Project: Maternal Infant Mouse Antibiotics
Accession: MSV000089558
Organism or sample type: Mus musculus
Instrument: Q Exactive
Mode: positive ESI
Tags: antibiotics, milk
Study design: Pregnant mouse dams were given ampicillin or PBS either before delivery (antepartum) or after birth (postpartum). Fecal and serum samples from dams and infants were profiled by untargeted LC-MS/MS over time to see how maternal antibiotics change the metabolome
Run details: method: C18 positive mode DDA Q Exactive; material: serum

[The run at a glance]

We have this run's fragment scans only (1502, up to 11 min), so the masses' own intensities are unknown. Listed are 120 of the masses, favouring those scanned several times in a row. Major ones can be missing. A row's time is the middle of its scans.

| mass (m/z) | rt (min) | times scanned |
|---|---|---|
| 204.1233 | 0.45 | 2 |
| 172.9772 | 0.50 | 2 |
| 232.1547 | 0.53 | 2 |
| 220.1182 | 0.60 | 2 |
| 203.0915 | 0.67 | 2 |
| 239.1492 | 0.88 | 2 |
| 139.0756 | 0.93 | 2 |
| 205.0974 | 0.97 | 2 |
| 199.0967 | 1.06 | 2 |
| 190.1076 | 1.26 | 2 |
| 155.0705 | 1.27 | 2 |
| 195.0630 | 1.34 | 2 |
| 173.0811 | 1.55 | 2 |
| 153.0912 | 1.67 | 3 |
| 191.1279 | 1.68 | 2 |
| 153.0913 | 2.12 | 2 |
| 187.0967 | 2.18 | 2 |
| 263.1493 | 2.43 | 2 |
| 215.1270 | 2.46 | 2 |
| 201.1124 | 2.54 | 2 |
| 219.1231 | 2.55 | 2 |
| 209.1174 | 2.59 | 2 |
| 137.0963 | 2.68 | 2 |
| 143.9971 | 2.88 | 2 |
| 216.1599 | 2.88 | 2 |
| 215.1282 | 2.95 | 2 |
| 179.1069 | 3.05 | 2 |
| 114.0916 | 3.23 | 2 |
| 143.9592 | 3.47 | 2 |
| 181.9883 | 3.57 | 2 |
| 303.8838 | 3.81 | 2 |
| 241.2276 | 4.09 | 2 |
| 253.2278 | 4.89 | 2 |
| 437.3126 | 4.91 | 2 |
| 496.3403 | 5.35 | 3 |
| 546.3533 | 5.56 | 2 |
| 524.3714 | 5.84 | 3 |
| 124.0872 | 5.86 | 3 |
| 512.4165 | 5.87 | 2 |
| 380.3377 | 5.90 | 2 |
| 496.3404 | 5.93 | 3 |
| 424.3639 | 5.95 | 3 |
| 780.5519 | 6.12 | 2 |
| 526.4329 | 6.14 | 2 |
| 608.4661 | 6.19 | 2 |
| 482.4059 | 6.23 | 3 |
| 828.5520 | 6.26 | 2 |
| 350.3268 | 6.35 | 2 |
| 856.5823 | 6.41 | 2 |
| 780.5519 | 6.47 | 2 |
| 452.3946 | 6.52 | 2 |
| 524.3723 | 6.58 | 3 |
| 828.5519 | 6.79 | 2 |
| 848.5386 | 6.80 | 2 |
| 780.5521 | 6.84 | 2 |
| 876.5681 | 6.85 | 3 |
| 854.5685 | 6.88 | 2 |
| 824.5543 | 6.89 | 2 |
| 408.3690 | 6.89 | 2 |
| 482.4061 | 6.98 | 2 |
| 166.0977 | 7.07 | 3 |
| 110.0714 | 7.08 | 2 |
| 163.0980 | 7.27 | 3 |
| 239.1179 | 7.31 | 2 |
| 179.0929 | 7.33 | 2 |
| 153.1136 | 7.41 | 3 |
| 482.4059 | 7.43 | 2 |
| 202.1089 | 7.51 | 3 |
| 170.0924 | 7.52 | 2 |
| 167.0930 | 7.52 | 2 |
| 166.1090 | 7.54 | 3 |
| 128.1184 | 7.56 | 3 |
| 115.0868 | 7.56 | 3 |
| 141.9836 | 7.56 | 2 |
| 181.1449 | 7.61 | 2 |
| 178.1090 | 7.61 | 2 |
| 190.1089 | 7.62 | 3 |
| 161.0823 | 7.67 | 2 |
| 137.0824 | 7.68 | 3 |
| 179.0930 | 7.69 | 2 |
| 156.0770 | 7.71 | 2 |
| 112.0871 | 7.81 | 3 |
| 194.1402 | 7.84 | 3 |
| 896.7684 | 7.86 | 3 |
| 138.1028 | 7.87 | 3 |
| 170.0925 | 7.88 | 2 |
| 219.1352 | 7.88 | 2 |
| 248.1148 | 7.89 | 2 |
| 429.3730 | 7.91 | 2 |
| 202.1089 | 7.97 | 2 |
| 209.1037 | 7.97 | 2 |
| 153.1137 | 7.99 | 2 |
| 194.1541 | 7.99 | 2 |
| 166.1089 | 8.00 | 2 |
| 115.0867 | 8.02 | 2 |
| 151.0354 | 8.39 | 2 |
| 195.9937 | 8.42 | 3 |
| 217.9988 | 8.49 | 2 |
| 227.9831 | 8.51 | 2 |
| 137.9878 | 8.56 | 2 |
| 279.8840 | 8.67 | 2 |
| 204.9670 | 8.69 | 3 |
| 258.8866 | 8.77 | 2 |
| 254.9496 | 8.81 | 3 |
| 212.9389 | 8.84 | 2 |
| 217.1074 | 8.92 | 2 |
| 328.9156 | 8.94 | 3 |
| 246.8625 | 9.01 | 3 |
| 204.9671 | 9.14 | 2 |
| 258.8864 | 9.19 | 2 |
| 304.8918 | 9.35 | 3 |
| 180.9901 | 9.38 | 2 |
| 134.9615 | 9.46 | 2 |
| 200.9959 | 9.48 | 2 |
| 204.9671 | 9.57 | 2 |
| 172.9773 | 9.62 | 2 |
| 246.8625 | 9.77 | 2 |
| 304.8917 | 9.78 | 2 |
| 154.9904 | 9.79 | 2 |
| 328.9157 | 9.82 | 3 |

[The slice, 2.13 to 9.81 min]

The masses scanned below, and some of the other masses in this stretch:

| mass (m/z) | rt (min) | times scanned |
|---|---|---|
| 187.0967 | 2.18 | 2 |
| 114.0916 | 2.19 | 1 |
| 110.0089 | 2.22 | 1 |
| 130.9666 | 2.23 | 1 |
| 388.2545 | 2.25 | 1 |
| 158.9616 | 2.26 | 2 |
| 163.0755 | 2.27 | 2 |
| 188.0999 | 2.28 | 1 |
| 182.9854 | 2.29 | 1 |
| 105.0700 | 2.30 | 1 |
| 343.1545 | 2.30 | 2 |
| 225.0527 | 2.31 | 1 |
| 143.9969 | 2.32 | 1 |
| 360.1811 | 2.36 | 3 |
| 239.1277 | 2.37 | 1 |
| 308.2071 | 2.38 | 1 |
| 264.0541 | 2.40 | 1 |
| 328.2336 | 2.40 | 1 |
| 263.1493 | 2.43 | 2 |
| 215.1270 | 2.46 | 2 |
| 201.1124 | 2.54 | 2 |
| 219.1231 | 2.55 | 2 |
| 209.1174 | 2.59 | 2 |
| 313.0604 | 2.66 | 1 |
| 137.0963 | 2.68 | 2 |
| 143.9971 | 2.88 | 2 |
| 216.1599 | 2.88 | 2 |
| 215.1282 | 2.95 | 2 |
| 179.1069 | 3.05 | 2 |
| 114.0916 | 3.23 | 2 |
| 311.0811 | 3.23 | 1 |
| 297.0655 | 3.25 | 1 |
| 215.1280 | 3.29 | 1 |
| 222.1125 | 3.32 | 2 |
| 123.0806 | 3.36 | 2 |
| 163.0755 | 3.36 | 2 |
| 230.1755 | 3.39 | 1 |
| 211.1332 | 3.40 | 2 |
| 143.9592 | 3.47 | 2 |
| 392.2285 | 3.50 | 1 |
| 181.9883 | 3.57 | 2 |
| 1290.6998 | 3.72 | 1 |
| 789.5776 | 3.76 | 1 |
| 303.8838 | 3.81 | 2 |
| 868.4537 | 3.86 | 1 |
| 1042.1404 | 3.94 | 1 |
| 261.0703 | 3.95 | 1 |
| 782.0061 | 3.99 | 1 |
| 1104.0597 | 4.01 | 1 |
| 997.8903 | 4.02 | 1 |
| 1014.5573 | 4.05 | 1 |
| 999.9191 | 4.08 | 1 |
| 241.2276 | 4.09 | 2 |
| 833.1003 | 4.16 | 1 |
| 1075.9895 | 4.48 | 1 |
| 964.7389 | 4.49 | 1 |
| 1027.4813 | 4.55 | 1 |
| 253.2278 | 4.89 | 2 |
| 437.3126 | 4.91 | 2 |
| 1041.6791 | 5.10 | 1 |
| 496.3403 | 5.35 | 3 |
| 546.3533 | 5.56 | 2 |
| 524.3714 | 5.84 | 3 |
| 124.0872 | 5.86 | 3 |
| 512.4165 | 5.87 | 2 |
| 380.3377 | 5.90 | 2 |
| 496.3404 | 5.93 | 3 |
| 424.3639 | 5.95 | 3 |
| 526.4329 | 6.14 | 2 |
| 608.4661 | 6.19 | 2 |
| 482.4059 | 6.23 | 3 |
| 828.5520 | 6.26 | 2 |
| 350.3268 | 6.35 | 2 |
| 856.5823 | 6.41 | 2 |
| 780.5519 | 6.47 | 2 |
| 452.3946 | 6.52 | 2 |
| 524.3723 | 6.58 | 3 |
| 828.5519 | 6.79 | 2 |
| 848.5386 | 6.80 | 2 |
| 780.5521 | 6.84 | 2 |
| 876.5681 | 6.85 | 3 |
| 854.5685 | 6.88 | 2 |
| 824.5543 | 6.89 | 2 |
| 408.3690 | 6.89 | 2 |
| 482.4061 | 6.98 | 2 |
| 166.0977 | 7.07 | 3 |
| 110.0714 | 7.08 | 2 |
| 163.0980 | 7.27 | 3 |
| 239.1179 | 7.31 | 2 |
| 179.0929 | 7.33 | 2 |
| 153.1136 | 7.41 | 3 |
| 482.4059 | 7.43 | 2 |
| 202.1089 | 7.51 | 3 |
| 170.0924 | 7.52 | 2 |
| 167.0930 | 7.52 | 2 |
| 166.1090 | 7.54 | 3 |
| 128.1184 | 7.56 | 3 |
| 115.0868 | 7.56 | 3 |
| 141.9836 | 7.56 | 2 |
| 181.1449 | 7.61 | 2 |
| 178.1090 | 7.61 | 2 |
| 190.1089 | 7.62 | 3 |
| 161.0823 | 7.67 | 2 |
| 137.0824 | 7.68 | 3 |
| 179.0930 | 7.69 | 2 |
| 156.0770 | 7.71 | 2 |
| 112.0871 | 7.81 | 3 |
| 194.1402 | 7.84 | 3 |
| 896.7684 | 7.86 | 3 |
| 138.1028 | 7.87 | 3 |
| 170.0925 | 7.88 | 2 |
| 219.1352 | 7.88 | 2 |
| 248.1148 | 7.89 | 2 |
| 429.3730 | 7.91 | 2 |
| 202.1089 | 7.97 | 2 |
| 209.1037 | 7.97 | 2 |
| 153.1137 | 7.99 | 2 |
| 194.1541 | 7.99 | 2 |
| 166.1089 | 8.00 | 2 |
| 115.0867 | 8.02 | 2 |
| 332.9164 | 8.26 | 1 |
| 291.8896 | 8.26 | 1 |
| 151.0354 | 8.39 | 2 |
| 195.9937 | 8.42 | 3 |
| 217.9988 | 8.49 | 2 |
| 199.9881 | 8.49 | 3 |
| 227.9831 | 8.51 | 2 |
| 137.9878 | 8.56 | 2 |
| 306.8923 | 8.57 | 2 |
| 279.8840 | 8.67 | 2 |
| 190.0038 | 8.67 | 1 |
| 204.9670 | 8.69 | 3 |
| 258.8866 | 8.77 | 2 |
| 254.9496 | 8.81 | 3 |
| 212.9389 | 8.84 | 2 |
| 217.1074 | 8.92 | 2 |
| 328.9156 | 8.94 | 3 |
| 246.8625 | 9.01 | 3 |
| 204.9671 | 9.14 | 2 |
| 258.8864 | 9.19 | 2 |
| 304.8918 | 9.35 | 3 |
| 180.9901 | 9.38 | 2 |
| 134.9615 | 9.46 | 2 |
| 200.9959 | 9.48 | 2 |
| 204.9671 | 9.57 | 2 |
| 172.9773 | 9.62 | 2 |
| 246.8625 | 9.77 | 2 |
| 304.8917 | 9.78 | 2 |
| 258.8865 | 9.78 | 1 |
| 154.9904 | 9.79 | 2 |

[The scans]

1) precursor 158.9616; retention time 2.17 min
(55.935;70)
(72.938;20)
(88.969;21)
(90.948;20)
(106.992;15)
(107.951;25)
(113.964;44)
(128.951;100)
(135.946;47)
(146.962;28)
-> Likely salt cluster ion.

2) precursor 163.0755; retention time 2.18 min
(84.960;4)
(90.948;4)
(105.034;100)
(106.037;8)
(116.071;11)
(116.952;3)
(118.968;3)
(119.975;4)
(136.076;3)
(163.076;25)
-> Likely Benzoylacetone, CC(=O)CC(=O)c1ccccc1 (C10H10O2, [M+H]+). This scan alone may not settle the call.
Peak formulas, by exact mass: 163.076 C10H11O2+ (precursor) | 105.034 C7H5O+ benzoyl
Possible structures for C10H10O2 [M+H]+ (probability): Benzoylacetone, CC(=O)CC(=O)c1ccccc1 73% | other 27%

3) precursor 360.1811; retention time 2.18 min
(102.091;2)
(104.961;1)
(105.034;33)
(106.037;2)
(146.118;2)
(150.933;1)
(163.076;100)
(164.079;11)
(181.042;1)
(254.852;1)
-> Tentatively Di(propylene glycol) dibenzoate, CC(COCC(C)OC(=O)c1ccccc1)OC(=O)c1ccccc1 (C20H22O5, [M+NH4]+). Likely class: Benzene and substituted derivatives.
Peak formulas, by exact mass: 163.076 C10H11O2+ | 105.034 C7H5O+
Possible structures for C20H22O5 [M+NH4]+ (probability): Di(propylene glycol) dibenzoate, CC(COCC(C)OC(=O)c1ccccc1)OC(=O)c1ccccc1 63% | 2-(2-benzoyloxypropoxy)propyl benzoate, CC(COC(=O)c1ccccc1)OCC(C)OC(=O)c1ccccc1 14% | 2-(1-benzoyloxypropan-2-yloxy)propyl benzoate, CC(COC(=O)c1ccccc1)OC(C)COC(=O)c1ccccc1 6% | 3-(3-benzoyloxypropoxy)propyl benzoate, O=C(OCCCOCCCOC(=O)c1ccccc1)c1ccccc1 4% | other 13%

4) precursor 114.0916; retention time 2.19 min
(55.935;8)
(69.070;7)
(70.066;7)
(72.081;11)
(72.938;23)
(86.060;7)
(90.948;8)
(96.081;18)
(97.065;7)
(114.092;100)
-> C6H12NO+; most likely C6H11NO as [M+H]+. No structure assigned.
Peak formulas, by exact mass: 114.092 C6H12NO+ (precursor) | 97.065 C6H9O+ loss of NH3 | 96.081 C6H10N+ loss of H2O | 86.060 C4H8NO+ loss of C2H4 | 72.081 C4H10N+ loss of C2H2O | 70.066 C4H8N+ loss of C2H4O | 69.070 C5H9+ loss of CH3NO
Possible structures for C6H11NO [M+H]+ (probability): Caprolactam, OC1=NCCCCC1 25% | 3-iminohexan-2-one, CCCC(=N)C(C)=O 5% | other 70%

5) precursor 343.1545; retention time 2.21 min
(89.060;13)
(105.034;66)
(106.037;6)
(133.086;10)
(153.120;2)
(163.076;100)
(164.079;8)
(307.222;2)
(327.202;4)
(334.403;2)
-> Tentatively Di(propylene glycol) dibenzoate, CC(COCC(C)OC(=O)c1ccccc1)OC(=O)c1ccccc1 (C20H22O5, [M+H]+). Likely class: Benzene and substituted derivatives.
Peak formulas, by exact mass: 163.076 C10H11O2+ | 105.034 C7H5O+
Possible structures for C20H22O5 [M+H]+ (probability): Di(propylene glycol) dibenzoate, CC(COCC(C)OC(=O)c1ccccc1)OC(=O)c1ccccc1 60% | 2-(2-benzoyloxypropoxy)propyl benzoate, CC(COC(=O)c1ccccc1)OCC(C)OC(=O)c1ccccc1 11% | 3-(3-benzoyloxypropoxy)propyl benzoate, O=C(OCCCOCCCOC(=O)c1ccccc1)c1ccccc1 10% | 2-(1-benzoyloxypropan-2-yloxy)propyl benzoate, CC(COC(=O)c1ccccc1)OC(C)COC(=O)c1ccccc1 9% | other 10%

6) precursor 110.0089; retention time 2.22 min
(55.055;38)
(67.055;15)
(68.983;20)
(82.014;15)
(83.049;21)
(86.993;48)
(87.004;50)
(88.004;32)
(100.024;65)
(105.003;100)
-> Reads as magnesium adduct ion (MgC3H4NO2+).

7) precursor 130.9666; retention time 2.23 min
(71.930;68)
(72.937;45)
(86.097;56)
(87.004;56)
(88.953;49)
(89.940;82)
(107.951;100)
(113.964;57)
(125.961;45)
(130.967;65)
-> Reads as iron adduct ion (FeC2H5NO2+).

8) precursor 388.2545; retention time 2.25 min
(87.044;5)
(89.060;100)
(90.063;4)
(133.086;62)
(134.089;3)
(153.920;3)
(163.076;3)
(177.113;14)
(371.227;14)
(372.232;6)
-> Likely Octaethylene glycol, OCCOCCOCCOCCOCCOCCOCCOCCO (C16H34O9, [M+NH4]+). Likely class: Organooxygen compounds.
Peak formulas, by exact mass: 371.227 C16H35O9+ loss of NH3 | 177.113 C8H17O4+ | 133.086 C6H13O3+ | 89.060 C4H9O2+ | 87.044 C4H7O2+
Possible structures for C16H34O9 [M+NH4]+ (probability): Octaethylene glycol, OCCOCCOCCOCCOCCOCCOCCOCCO 89% | other 11%

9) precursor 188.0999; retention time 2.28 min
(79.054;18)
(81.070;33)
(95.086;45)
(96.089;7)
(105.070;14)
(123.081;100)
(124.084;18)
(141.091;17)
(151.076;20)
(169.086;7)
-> C9H15O4+; most likely C9H14O4 as [M+H]+. No structure assigned. What was isolated is the M+1 isotope of that ion.

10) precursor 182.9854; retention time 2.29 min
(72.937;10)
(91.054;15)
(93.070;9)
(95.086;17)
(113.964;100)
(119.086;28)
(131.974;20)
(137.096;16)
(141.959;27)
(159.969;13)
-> Reads as iron adduct ion (FeC5H7N2O2+). This scan alone may not settle the call.

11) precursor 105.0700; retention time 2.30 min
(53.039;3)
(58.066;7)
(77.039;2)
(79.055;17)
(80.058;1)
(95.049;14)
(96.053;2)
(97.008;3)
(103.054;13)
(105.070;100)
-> Ion formula C8H9+; adduct and structure open. This scan alone may not settle the call.

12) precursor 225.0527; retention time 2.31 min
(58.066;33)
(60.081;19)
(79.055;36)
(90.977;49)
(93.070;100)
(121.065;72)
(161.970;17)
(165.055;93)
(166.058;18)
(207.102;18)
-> Ion formula C9H14KO4+; adduct and structure open. Another ion of the same compound would help confirm this.

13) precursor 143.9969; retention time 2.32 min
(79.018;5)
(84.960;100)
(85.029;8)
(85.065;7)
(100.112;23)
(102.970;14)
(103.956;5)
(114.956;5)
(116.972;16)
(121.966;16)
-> Likely inorganic or metal-containing ion.

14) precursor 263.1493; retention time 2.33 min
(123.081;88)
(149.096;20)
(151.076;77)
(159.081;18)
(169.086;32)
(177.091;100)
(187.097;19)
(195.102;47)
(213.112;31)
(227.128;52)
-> C12H23O6+; most likely C12H22O6 as [M+H]+. No structure assigned.
Peak formulas, by exact mass: 227.128 C12H19O4+ loss of 2 H2O | 213.112 C11H17O4+ | 195.102 C11H15O3+ | 187.097 C9H15O4+ loss of C3H8O2 | 177.091 C11H13O2+ | 169.086 C9H13O3+ | 159.081 C11H11O+ | 151.076 C9H11O2+ | 149.096 C10H13O+ | 123.081 C8H11O+

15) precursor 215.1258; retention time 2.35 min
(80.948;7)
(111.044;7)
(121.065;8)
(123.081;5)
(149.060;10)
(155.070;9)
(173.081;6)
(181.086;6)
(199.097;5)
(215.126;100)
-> Low-mass fragments fit 155.070 C8H11O3+.

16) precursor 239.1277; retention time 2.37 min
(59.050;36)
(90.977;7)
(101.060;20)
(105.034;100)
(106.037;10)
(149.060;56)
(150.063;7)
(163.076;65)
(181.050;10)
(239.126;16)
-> C13H19O4+; most likely C13H18O4 as [M+H]+. No structure assigned.
Peak formulas, by exact mass: 239.126 C13H19O4+ (precursor) | 181.050 C9H9O4+ loss of C4H10 | 163.076 C10H11O2+ loss of C3H8O2 | 149.060 C9H9O2+ loss of C4H10O2 | 105.034 C7H5O+ | 101.060 C5H9O2+ | 59.050 C3H7O+

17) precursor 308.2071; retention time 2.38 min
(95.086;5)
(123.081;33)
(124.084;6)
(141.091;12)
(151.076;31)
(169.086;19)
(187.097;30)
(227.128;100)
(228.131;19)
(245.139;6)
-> C14H30NO6+; most likely C14H26O6 as [M+NH4]+. No structure assigned.
Peak formulas, by exact mass: 245.139 C12H21O5+ | 227.128 C12H19O4+ | 169.086 C9H13O3+ | 151.076 C9H11O2+ | 141.091 C8H13O2+ | 123.081 C8H11O+ | 95.086 C7H11+

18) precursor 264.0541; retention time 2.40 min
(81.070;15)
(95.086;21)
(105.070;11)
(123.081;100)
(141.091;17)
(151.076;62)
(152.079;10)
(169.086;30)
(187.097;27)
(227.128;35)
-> Best ion formula, uncertain: C9H14NO6S+. Another ion of the same compound would help confirm this.
Peak formulas, by exact mass: 169.086 C9H13O3+ loss of HNO3S | 141.091 C8H13O2+ | 123.081 C8H11O+ | 105.070 C8H9+ | 95.086 C7H11+ | 81.070 C6H9+

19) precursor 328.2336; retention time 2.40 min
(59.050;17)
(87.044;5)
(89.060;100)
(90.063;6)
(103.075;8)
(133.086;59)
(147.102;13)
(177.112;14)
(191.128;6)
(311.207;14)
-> Tentatively COCCOCCOCCOCCOCCOCCOC (C14H30O7, [M+NH4]+). Likely class: Organooxygen compounds.
Peak formulas, by exact mass: 311.207 C14H31O7+ loss of NH3 | 177.112 C8H17O4+ | 147.102 C7H15O3+ | 133.086 C6H13O3+ | 103.075 C5H11O2+ | 89.060 C4H9O2+ | 87.044 C4H7O2+ | 59.050 C3H7O+
Possible structures for C14H30O7 [M+NH4]+ (probability): COCCOCCOCCOCCOCCOCCOC 60% | other 40%

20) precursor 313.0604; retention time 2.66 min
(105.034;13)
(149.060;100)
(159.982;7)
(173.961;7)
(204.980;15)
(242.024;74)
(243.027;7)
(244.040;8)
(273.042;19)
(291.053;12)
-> Tentative formulas, best first: C11H13N4O5S+ 0.43.

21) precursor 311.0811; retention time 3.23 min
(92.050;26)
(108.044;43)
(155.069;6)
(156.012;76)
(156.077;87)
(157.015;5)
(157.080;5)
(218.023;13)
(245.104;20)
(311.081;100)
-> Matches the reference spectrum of Sulfadimethoxine. Formula C12H14N4O4S, ion [M+H]+, structure COc1cc(NS(=O)(=O)c2ccc(N)cc2)nc(OC)n1. The spectrum does not separate it from Sulfadoxine (COc1ncnc(NS(=O)(=O)c2ccc(N)cc2)c1OC). Belongs to Benzene and substituted derivatives.
Peak formulas, by exact mass: 311.081 C12H15N4O4S+ (precursor) | 245.104 C12H13N4O2+ loss of H2O2S | 218.023 C6H8N3O4S+ loss of C6H7N | 156.077 C6H10N3O2+ | 156.012 C6H6NO2S+ | 108.044 C6H6NO+ | 92.050 C6H6N+

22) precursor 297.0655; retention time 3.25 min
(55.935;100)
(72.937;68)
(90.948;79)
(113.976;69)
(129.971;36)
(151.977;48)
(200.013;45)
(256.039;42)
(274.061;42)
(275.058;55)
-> Likely inorganic or metal-containing ion.

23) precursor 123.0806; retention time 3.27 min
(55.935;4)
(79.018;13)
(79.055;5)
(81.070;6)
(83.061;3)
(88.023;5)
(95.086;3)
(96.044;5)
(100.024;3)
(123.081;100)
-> C8H11O+; most likely C8H10O as [M+H]+. No structure assigned.
Peak formulas, by exact mass: 123.081 C8H11O+ (precursor) | 95.086 C7H11+ loss of CO | 81.070 C6H9+ loss of C2H2O | 79.055 C6H7+ loss of C2H4O | 79.018 C5H3O+ loss of C3H8

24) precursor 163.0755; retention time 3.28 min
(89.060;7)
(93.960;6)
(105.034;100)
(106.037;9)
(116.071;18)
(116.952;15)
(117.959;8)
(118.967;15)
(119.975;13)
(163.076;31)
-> Ion formula C10H11O2+; adduct and structure open.
Peak formulas, by exact mass: 163.076 C10H11O2+ (precursor) | 105.034 C7H5O+ loss of C3H6O
Possible structures for C10H10O2 [M+H]+ (probability): Benzoylacetone, CC(=O)CC(=O)c1ccccc1 34% | Allyl benzoate, C=CCOC(=O)c1ccccc1 18% | other 48%

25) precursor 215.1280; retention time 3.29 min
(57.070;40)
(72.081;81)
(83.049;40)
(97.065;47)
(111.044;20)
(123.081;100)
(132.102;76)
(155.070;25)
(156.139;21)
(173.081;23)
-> C11H19O4+; most likely C11H18O4 as [M+H]+. No structure assigned.
Peak formulas, by exact mass: 173.081 C8H13O4+ loss of C3H6 | 155.070 C8H11O3+ loss of C3H8O | 123.081 C8H11O+ loss of C3H8O3 | 111.044 C6H7O2+ | 97.065 C6H9O+ | 83.049 C5H7O+ | 57.070 C4H9+

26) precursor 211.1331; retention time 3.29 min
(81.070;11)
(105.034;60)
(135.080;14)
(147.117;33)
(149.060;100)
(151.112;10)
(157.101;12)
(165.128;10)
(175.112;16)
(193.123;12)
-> Ion formula C12H19O3+; adduct and structure open.
Peak formulas, by exact mass: 193.123 C12H17O2+ loss of H2O | 175.112 C12H15O+ loss of 2 H2O | 165.128 C11H17O+ loss of CH2O2 | 157.101 C12H13+ loss of 3 H2O | 151.112 C10H15O+ loss of C2H4O2 | 149.060 C9H9O2+ | 147.117 C11H15+ loss of CH2O2 + H2O | 135.080 C9H11O+ loss of C3H8O2 | 105.034 C7H5O+ | 81.070 C6H9+

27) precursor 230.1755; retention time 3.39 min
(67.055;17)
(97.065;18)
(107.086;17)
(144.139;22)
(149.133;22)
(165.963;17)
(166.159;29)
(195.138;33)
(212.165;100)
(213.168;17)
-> Ion formula C12H24NO3+; adduct and structure open.
Peak formulas, by exact mass: 212.165 C12H22NO2+ loss of H2O | 195.138 C12H19O2+ loss of H2O + NH3 | 166.159 C11H20N+ loss of CH2O2 + H2O | 149.133 C11H17+ | 144.139 C8H18NO+ loss of C4H6O2 | 107.086 C8H11+ | 97.065 C6H9O+ | 67.055 C5H7+

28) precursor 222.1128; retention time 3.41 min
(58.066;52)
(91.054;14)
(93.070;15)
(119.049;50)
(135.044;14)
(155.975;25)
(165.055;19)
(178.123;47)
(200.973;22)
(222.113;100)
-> Ion formula C12H16NO3+; adduct and structure open.
Peak formulas, by exact mass: 222.113 C12H16NO3+ (precursor) | 178.123 C11H16NO+ loss of CO2 | 165.055 C9H9O3+ loss of C3H7N | 135.044 C8H7O2+ loss of C4H9NO | 119.049 C8H7O+ | 93.070 C7H9+ | 91.054 C7H7+ | 58.066 C3H8N+

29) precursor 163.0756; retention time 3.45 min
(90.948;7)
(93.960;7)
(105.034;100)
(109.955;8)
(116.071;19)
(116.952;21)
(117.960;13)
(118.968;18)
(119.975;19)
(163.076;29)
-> Ion formula C10H11O2+; adduct and structure open. May be an in-source fragment.
Peak formulas, by exact mass: 163.076 C10H11O2+ (precursor) | 105.034 C7H5O+ loss of C3H6O

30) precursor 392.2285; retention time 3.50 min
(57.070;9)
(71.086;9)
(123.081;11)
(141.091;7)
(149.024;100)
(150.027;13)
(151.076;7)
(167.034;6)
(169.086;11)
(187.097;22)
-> C18H34NO8+; most likely C18H30O8 as [M+NH4]+. No structure assigned. This scan alone may not settle the call.
Peak formulas, by exact mass: 187.097 C9H15O4+ | 169.086 C9H13O3+ | 167.034 C8H7O4+ | 151.076 C9H11O2+ | 149.024 C8H5O3+ | 141.091 C8H13O2+ | 123.081 C8H11O+ | 71.086 C5H11+ | 57.070 C4H9+

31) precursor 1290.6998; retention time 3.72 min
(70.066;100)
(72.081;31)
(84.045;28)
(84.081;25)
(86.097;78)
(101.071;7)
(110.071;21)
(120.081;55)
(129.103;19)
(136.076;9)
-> Low-mass fragments fit 136.076 C8H10NO+, 129.103 C6H13N2O+, 120.081 C8H10N+, 110.071 C5H8N3+, 101.071 C4H9N2O+, 86.097 C5H12N+, 84.081 C5H10N+, 84.045 C4H6NO+, 72.081 C4H10N+, 70.066 C4H8N+.

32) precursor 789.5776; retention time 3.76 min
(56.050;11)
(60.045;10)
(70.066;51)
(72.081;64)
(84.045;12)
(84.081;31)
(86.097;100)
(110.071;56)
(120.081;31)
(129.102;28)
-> Low-mass fragments fit 129.102 C6H13N2O+, 120.081 C8H10N+, 110.071 C5H8N3+, 86.097 C5H12N+, 84.081 C5H10N+, 84.045 C4H6NO+, 72.081 C4H10N+, 70.066 C4H8N+, 60.045 C2H6NO+.

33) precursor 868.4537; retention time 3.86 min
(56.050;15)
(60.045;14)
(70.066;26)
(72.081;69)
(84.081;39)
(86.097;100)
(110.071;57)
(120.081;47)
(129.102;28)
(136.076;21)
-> Low-mass fragments fit 136.076 C8H10NO+, 129.102 C6H13N2O+, 120.081 C8H10N+, 110.071 C5H8N3+, 86.097 C5H12N+, 84.081 C5H10N+, 72.081 C4H10N+, 70.066 C4H8N+.

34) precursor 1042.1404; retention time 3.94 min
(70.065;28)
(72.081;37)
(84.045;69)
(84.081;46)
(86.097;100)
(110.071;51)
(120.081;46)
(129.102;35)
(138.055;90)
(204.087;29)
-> Low-mass fragments fit 138.055 C7H8NO2+, 129.102 C6H13N2O+, 120.081 C8H10N+, 110.071 C5H8N3+, 86.097 C5H12N+, 84.081 C5H10N+, 84.045 C4H6NO+, 72.081 C4H10N+, 70.065 C4H8N+.

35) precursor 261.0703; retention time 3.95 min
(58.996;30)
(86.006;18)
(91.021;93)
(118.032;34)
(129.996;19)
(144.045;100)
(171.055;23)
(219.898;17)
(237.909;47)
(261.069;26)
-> C13H13N2O2S+; most likely C13H12N2O2S as [M+H]+. No structure assigned.
Peak formulas, by exact mass: 261.069 C13H13N2O2S+ (precursor) | 171.055 C10H7N2O+ loss of C3H6OS | 144.045 C9H6NO+ | 129.996 C4H4NO2S+ | 118.032 C4H8NOS+ | 91.021 C3H7OS+ | 86.006 C3H4NS+ | 58.996 C2H3S+
Possible structures for C13H12N2O2S [M+H]+ (probability): COC1CSC(C(=O)c2c[nH]c3ccccc23)=N1 (in silico) 20% | other 80%

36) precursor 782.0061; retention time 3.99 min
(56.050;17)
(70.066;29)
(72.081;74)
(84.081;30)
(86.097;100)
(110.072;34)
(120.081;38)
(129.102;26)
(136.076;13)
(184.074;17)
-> Low-mass fragments fit 136.076 C8H10NO+, 129.102 C6H13N2O+, 120.081 C8H10N+, 110.072 C5H8N3+, 86.097 C5H12N+, 84.081 C5H10N+, 72.081 C4H10N+, 70.066 C4H8N+, 56.050 C3H6N+.

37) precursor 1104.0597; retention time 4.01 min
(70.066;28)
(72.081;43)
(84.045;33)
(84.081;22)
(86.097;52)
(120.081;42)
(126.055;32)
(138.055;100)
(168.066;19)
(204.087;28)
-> Low-mass fragments fit 168.066 C8H10NO3+, 138.055 C7H8NO2+, 126.055 C6H8NO2+, 120.081 C8H10N+, 86.097 C5H12N+, 84.081 C5H10N+, 84.045 C4H6NO+, 72.081 C4H10N+, 70.066 C4H8N+.

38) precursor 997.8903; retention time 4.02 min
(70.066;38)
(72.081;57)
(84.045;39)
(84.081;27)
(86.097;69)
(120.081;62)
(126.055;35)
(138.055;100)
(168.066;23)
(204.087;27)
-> Low-mass fragments fit 168.066 C8H10NO3+, 138.055 C7H8NO2+, 126.055 C6H8NO2+, 120.081 C8H10N+, 86.097 C5H12N+, 84.081 C5H10N+, 84.045 C4H6NO+, 72.081 C4H10N+, 70.066 C4H8N+.

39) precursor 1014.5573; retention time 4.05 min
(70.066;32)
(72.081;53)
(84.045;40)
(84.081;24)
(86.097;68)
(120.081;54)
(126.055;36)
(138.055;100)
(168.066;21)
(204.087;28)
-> Low-mass fragments fit 168.066 C8H10NO3+, 138.055 C7H8NO2+, 126.055 C6H8NO2+, 120.081 C8H10N+, 86.097 C5H12N+, 84.081 C5H10N+, 84.045 C4H6NO+, 72.081 C4H10N+, 70.066 C4H8N+.

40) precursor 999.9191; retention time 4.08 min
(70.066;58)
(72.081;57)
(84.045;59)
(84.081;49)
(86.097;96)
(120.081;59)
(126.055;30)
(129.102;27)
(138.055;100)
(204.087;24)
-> Low-mass fragments fit 138.055 C7H8NO2+, 129.102 C6H13N2O+, 126.055 C6H8NO2+, 120.081 C8H10N+, 86.097 C5H12N+, 84.081 C5H10N+, 84.045 C4H6NO+, 72.081 C4H10N+, 70.066 C4H8N+.

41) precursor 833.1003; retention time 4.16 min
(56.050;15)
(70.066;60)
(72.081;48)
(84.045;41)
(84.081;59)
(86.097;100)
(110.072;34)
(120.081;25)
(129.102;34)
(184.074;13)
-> Low-mass fragments fit 129.102 C6H13N2O+, 120.081 C8H10N+, 110.072 C5H8N3+, 86.097 C5H12N+, 84.081 C5H10N+, 84.045 C4H6NO+, 72.081 C4H10N+, 70.066 C4H8N+, 56.050 C3H6N+.

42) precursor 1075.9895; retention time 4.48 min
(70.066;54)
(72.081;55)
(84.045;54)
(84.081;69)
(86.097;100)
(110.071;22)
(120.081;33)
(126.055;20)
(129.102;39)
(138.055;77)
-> Low-mass fragments fit 138.055 C7H8NO2+, 129.102 C6H13N2O+, 126.055 C6H8NO2+, 120.081 C8H10N+, 110.071 C5H8N3+, 86.097 C5H12N+, 84.081 C5H10N+, 84.045 C4H6NO+, 72.081 C4H10N+, 70.066 C4H8N+.

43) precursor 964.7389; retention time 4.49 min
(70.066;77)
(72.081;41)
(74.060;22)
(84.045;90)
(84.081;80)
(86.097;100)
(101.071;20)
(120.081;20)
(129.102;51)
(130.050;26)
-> Low-mass fragments fit 130.050 C5H8NO3+, 129.102 C6H13N2O+, 120.081 C8H10N+, 101.071 C4H9N2O+, 86.097 C5H12N+, 84.081 C5H10N+, 84.045 C4H6NO+, 74.060 C3H8NO+, 72.081 C4H10N+, 70.066 C4H8N+.

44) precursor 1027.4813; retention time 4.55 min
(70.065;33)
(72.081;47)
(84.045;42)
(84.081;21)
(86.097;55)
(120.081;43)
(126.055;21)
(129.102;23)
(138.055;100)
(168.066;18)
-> Low-mass fragments fit 168.066 C8H10NO3+, 138.055 C7H8NO2+, 129.102 C6H13N2O+, 126.055 C6H8NO2+, 120.081 C8H10N+, 86.097 C5H12N+, 84.081 C5H10N+, 84.045 C4H6NO+, 72.081 C4H10N+, 70.065 C4H8N+.

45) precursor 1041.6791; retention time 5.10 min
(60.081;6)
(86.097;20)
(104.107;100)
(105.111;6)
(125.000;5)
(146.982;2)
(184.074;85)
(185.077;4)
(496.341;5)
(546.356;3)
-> Low-mass fragments fit 104.107 C5H14NO+, 86.097 C5H12N+, 60.081 C3H10N+.

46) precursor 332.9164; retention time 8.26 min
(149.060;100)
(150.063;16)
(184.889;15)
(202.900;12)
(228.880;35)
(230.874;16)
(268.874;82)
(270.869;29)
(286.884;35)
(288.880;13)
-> Likely inorganic or metal-containing ion.

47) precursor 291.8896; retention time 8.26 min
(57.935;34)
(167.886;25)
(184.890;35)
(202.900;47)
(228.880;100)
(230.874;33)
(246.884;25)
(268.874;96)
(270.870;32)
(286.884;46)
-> Likely inorganic or metal-containing ion.

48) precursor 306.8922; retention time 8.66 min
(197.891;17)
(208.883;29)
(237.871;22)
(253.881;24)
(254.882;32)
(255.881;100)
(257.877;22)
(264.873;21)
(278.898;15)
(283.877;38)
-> Likely inorganic or metal-containing ion.

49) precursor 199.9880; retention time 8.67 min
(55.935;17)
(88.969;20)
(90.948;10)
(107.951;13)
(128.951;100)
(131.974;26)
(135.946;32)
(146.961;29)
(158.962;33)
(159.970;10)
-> Likely inorganic or metal-containing ion.

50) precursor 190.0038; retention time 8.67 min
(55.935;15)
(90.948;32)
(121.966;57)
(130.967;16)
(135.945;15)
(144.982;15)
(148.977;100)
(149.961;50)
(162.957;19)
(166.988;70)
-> Likely inorganic or metal-containing ion.

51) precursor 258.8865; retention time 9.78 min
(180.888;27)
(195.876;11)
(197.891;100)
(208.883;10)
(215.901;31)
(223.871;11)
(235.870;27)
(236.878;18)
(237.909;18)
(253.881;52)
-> Likely inorganic or metal-containing ion.

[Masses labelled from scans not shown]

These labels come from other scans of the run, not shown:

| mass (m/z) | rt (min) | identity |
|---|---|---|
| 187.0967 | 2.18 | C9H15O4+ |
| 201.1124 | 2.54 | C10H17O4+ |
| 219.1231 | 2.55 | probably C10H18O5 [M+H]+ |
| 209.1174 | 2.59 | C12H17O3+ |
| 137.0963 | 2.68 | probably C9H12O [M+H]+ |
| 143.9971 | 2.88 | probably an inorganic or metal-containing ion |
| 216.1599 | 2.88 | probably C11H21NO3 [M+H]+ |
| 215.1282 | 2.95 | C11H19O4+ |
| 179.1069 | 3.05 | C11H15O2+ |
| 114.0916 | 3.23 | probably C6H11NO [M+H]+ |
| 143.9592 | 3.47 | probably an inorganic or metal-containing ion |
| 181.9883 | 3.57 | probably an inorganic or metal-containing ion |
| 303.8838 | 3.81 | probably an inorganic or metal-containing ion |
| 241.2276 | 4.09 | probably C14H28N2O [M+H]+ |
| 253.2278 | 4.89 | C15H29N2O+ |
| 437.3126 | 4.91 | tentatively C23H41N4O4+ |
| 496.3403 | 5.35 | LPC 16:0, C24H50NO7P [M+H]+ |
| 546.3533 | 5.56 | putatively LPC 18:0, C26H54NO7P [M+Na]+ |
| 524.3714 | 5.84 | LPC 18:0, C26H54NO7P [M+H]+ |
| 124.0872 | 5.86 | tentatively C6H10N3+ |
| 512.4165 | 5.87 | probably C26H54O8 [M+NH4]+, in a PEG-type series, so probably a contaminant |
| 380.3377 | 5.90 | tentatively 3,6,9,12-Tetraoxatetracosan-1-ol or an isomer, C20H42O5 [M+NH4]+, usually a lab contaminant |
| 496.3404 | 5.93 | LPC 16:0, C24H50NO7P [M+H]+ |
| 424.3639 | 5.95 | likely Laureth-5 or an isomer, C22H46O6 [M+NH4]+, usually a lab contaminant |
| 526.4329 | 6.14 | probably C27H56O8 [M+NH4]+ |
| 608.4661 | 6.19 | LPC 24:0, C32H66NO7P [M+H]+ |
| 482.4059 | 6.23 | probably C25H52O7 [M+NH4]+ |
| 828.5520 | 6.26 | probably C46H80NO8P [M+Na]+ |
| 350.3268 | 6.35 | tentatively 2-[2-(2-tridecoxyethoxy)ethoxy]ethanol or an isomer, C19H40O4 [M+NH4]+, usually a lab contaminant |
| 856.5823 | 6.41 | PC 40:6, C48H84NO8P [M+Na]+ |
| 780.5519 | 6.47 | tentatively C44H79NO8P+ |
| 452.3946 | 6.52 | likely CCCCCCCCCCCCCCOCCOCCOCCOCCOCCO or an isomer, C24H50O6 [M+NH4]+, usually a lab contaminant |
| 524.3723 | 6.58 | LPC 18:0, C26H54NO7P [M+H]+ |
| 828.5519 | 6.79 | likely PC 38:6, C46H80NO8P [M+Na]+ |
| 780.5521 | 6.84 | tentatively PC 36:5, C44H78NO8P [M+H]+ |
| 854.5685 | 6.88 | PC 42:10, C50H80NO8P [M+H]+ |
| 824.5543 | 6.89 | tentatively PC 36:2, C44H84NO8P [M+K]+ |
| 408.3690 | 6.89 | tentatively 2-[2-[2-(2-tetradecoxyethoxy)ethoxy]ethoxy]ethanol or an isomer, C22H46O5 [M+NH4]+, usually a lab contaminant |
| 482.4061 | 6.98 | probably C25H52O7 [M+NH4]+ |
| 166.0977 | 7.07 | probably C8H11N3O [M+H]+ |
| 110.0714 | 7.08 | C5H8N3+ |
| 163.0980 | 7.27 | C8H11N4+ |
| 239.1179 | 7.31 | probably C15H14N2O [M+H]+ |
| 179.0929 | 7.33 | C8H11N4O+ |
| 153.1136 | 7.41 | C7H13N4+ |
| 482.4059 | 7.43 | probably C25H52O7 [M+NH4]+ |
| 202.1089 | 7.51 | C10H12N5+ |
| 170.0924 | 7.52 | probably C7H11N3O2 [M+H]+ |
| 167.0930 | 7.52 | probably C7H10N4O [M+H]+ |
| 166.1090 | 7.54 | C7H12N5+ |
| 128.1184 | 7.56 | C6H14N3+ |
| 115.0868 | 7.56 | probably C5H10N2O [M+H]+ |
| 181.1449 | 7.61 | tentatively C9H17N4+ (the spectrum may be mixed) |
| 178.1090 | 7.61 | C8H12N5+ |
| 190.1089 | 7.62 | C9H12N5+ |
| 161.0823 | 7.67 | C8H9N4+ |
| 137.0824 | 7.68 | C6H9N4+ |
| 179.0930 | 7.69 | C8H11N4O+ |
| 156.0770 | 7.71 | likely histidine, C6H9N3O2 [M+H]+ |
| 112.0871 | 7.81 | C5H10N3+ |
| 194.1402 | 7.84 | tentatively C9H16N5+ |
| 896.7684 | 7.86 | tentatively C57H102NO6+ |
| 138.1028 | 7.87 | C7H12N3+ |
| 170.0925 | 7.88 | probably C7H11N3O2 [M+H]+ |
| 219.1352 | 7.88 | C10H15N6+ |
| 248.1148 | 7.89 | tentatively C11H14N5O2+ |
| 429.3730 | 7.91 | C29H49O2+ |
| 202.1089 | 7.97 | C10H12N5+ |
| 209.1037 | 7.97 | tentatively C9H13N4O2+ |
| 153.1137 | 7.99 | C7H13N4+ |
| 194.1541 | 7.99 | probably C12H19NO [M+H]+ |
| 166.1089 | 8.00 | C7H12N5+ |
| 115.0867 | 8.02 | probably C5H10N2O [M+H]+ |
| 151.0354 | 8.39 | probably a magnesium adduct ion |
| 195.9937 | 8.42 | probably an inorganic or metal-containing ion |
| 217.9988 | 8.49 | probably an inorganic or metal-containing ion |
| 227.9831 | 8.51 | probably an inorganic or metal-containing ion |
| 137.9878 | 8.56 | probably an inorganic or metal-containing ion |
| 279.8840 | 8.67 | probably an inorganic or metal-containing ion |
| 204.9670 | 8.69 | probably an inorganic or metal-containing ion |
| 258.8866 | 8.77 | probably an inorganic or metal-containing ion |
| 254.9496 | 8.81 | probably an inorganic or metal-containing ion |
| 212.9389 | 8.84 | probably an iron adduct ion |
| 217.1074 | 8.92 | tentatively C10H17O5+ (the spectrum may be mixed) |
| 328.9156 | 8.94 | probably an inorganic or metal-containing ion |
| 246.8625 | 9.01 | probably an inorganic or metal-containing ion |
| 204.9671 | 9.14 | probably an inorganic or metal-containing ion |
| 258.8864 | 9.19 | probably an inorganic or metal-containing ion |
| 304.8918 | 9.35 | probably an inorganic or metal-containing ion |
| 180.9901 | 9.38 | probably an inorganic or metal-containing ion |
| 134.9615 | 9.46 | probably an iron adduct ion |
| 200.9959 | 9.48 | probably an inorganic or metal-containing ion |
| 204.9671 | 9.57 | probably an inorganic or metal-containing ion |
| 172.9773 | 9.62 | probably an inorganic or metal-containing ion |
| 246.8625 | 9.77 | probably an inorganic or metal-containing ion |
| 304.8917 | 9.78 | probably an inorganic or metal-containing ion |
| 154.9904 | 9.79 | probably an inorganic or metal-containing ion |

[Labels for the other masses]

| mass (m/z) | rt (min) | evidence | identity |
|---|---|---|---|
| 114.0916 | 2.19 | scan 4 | probably C6H11NO [M+H]+ |
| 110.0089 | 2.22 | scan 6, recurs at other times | probably a magnesium adduct ion (perhaps background, or a peak's tail) |
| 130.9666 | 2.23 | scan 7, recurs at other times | probably an iron adduct ion (perhaps background, or a peak's tail) |
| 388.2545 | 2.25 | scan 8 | likely Octaethylene glycol, C16H34O9 [M+NH4]+, usually a lab contaminant |
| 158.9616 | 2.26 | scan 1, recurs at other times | probably a salt cluster ion (perhaps background, or a peak's tail) |
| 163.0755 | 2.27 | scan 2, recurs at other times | likely Benzoylacetone, C10H10O2 [M+H]+ (perhaps background, or a peak's tail) |
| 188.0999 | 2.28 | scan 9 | perhaps an isotope peak of C9H15O4+ |
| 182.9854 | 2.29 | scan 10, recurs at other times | probably an iron adduct ion (perhaps background, or a peak's tail) |
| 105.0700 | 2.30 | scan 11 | probably C8H9+ |
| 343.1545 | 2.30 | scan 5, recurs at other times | tentatively Di(propylene glycol) dibenzoate, C20H22O5 [M+H]+, usually a lab contaminant (perhaps background, or a peak's tail) |
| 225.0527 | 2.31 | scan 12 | probably C9H14KO4+ |
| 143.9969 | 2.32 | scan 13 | probably an inorganic or metal-containing ion |
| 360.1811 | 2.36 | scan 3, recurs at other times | tentatively Di(propylene glycol) dibenzoate, C20H22O5 [M+NH4]+, usually a lab contaminant (perhaps background, or a peak's tail) |
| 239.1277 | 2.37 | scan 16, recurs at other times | probably C13H18O4 [M+H]+ (perhaps background, or a peak's tail) |
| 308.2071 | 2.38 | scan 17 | probably C14H26O6 [M+NH4]+ |
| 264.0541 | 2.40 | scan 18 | tentatively C9H14NO6S+ |
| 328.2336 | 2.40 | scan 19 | tentatively COCCOCCOCCOCCOCCOCCOC, C14H30O7 [M+NH4]+, usually a lab contaminant |
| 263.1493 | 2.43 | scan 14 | probably C12H22O6 [M+H]+ |
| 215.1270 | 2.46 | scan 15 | unassigned |
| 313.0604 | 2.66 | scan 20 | unassigned |
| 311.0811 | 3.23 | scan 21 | putatively Sulfadimethoxine or an isomer, C12H14N4O4S [M+H]+, often an added standard |
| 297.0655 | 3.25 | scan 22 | probably an inorganic or metal-containing ion |
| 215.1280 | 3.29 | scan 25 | probably C11H18O4 [M+H]+ |
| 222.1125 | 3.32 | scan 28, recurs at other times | C12H16NO3+ (perhaps background, or a peak's tail) |
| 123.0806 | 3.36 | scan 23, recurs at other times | probably C8H10O [M+H]+ (perhaps background, or a peak's tail) |
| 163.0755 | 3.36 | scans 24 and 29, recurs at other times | C10H11O2+ (perhaps background, or a peak's tail) |
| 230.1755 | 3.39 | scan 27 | C12H24NO3+ |
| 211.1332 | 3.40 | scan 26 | C12H19O3+ |
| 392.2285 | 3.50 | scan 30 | probably C18H30O8 [M+NH4]+ |
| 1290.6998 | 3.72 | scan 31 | unassigned |
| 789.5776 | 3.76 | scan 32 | unassigned |
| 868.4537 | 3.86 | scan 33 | unassigned |
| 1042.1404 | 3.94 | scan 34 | unassigned |
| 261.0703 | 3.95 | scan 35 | probably C13H12N2O2S [M+H]+ |
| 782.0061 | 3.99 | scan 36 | unassigned |
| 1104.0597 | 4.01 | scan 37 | unassigned |
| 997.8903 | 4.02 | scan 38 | unassigned |
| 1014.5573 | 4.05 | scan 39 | unassigned |
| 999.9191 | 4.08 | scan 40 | unassigned |
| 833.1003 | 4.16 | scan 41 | unassigned |
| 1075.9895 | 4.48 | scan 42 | unassigned |
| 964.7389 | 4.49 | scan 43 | unassigned |
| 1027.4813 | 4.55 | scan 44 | unassigned |
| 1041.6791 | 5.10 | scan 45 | unassigned |
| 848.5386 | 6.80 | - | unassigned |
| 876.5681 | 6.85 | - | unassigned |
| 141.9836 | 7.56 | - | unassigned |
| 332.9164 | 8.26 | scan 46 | probably an inorganic or metal-containing ion |
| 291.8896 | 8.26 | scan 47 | probably an inorganic or metal-containing ion |
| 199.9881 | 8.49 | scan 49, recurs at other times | probably an inorganic or metal-containing ion (perhaps background, or a peak's tail) |
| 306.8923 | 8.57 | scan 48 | probably an inorganic or metal-containing ion |
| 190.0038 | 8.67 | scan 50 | probably an inorganic or metal-containing ion |
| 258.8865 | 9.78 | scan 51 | probably an inorganic or metal-containing ion |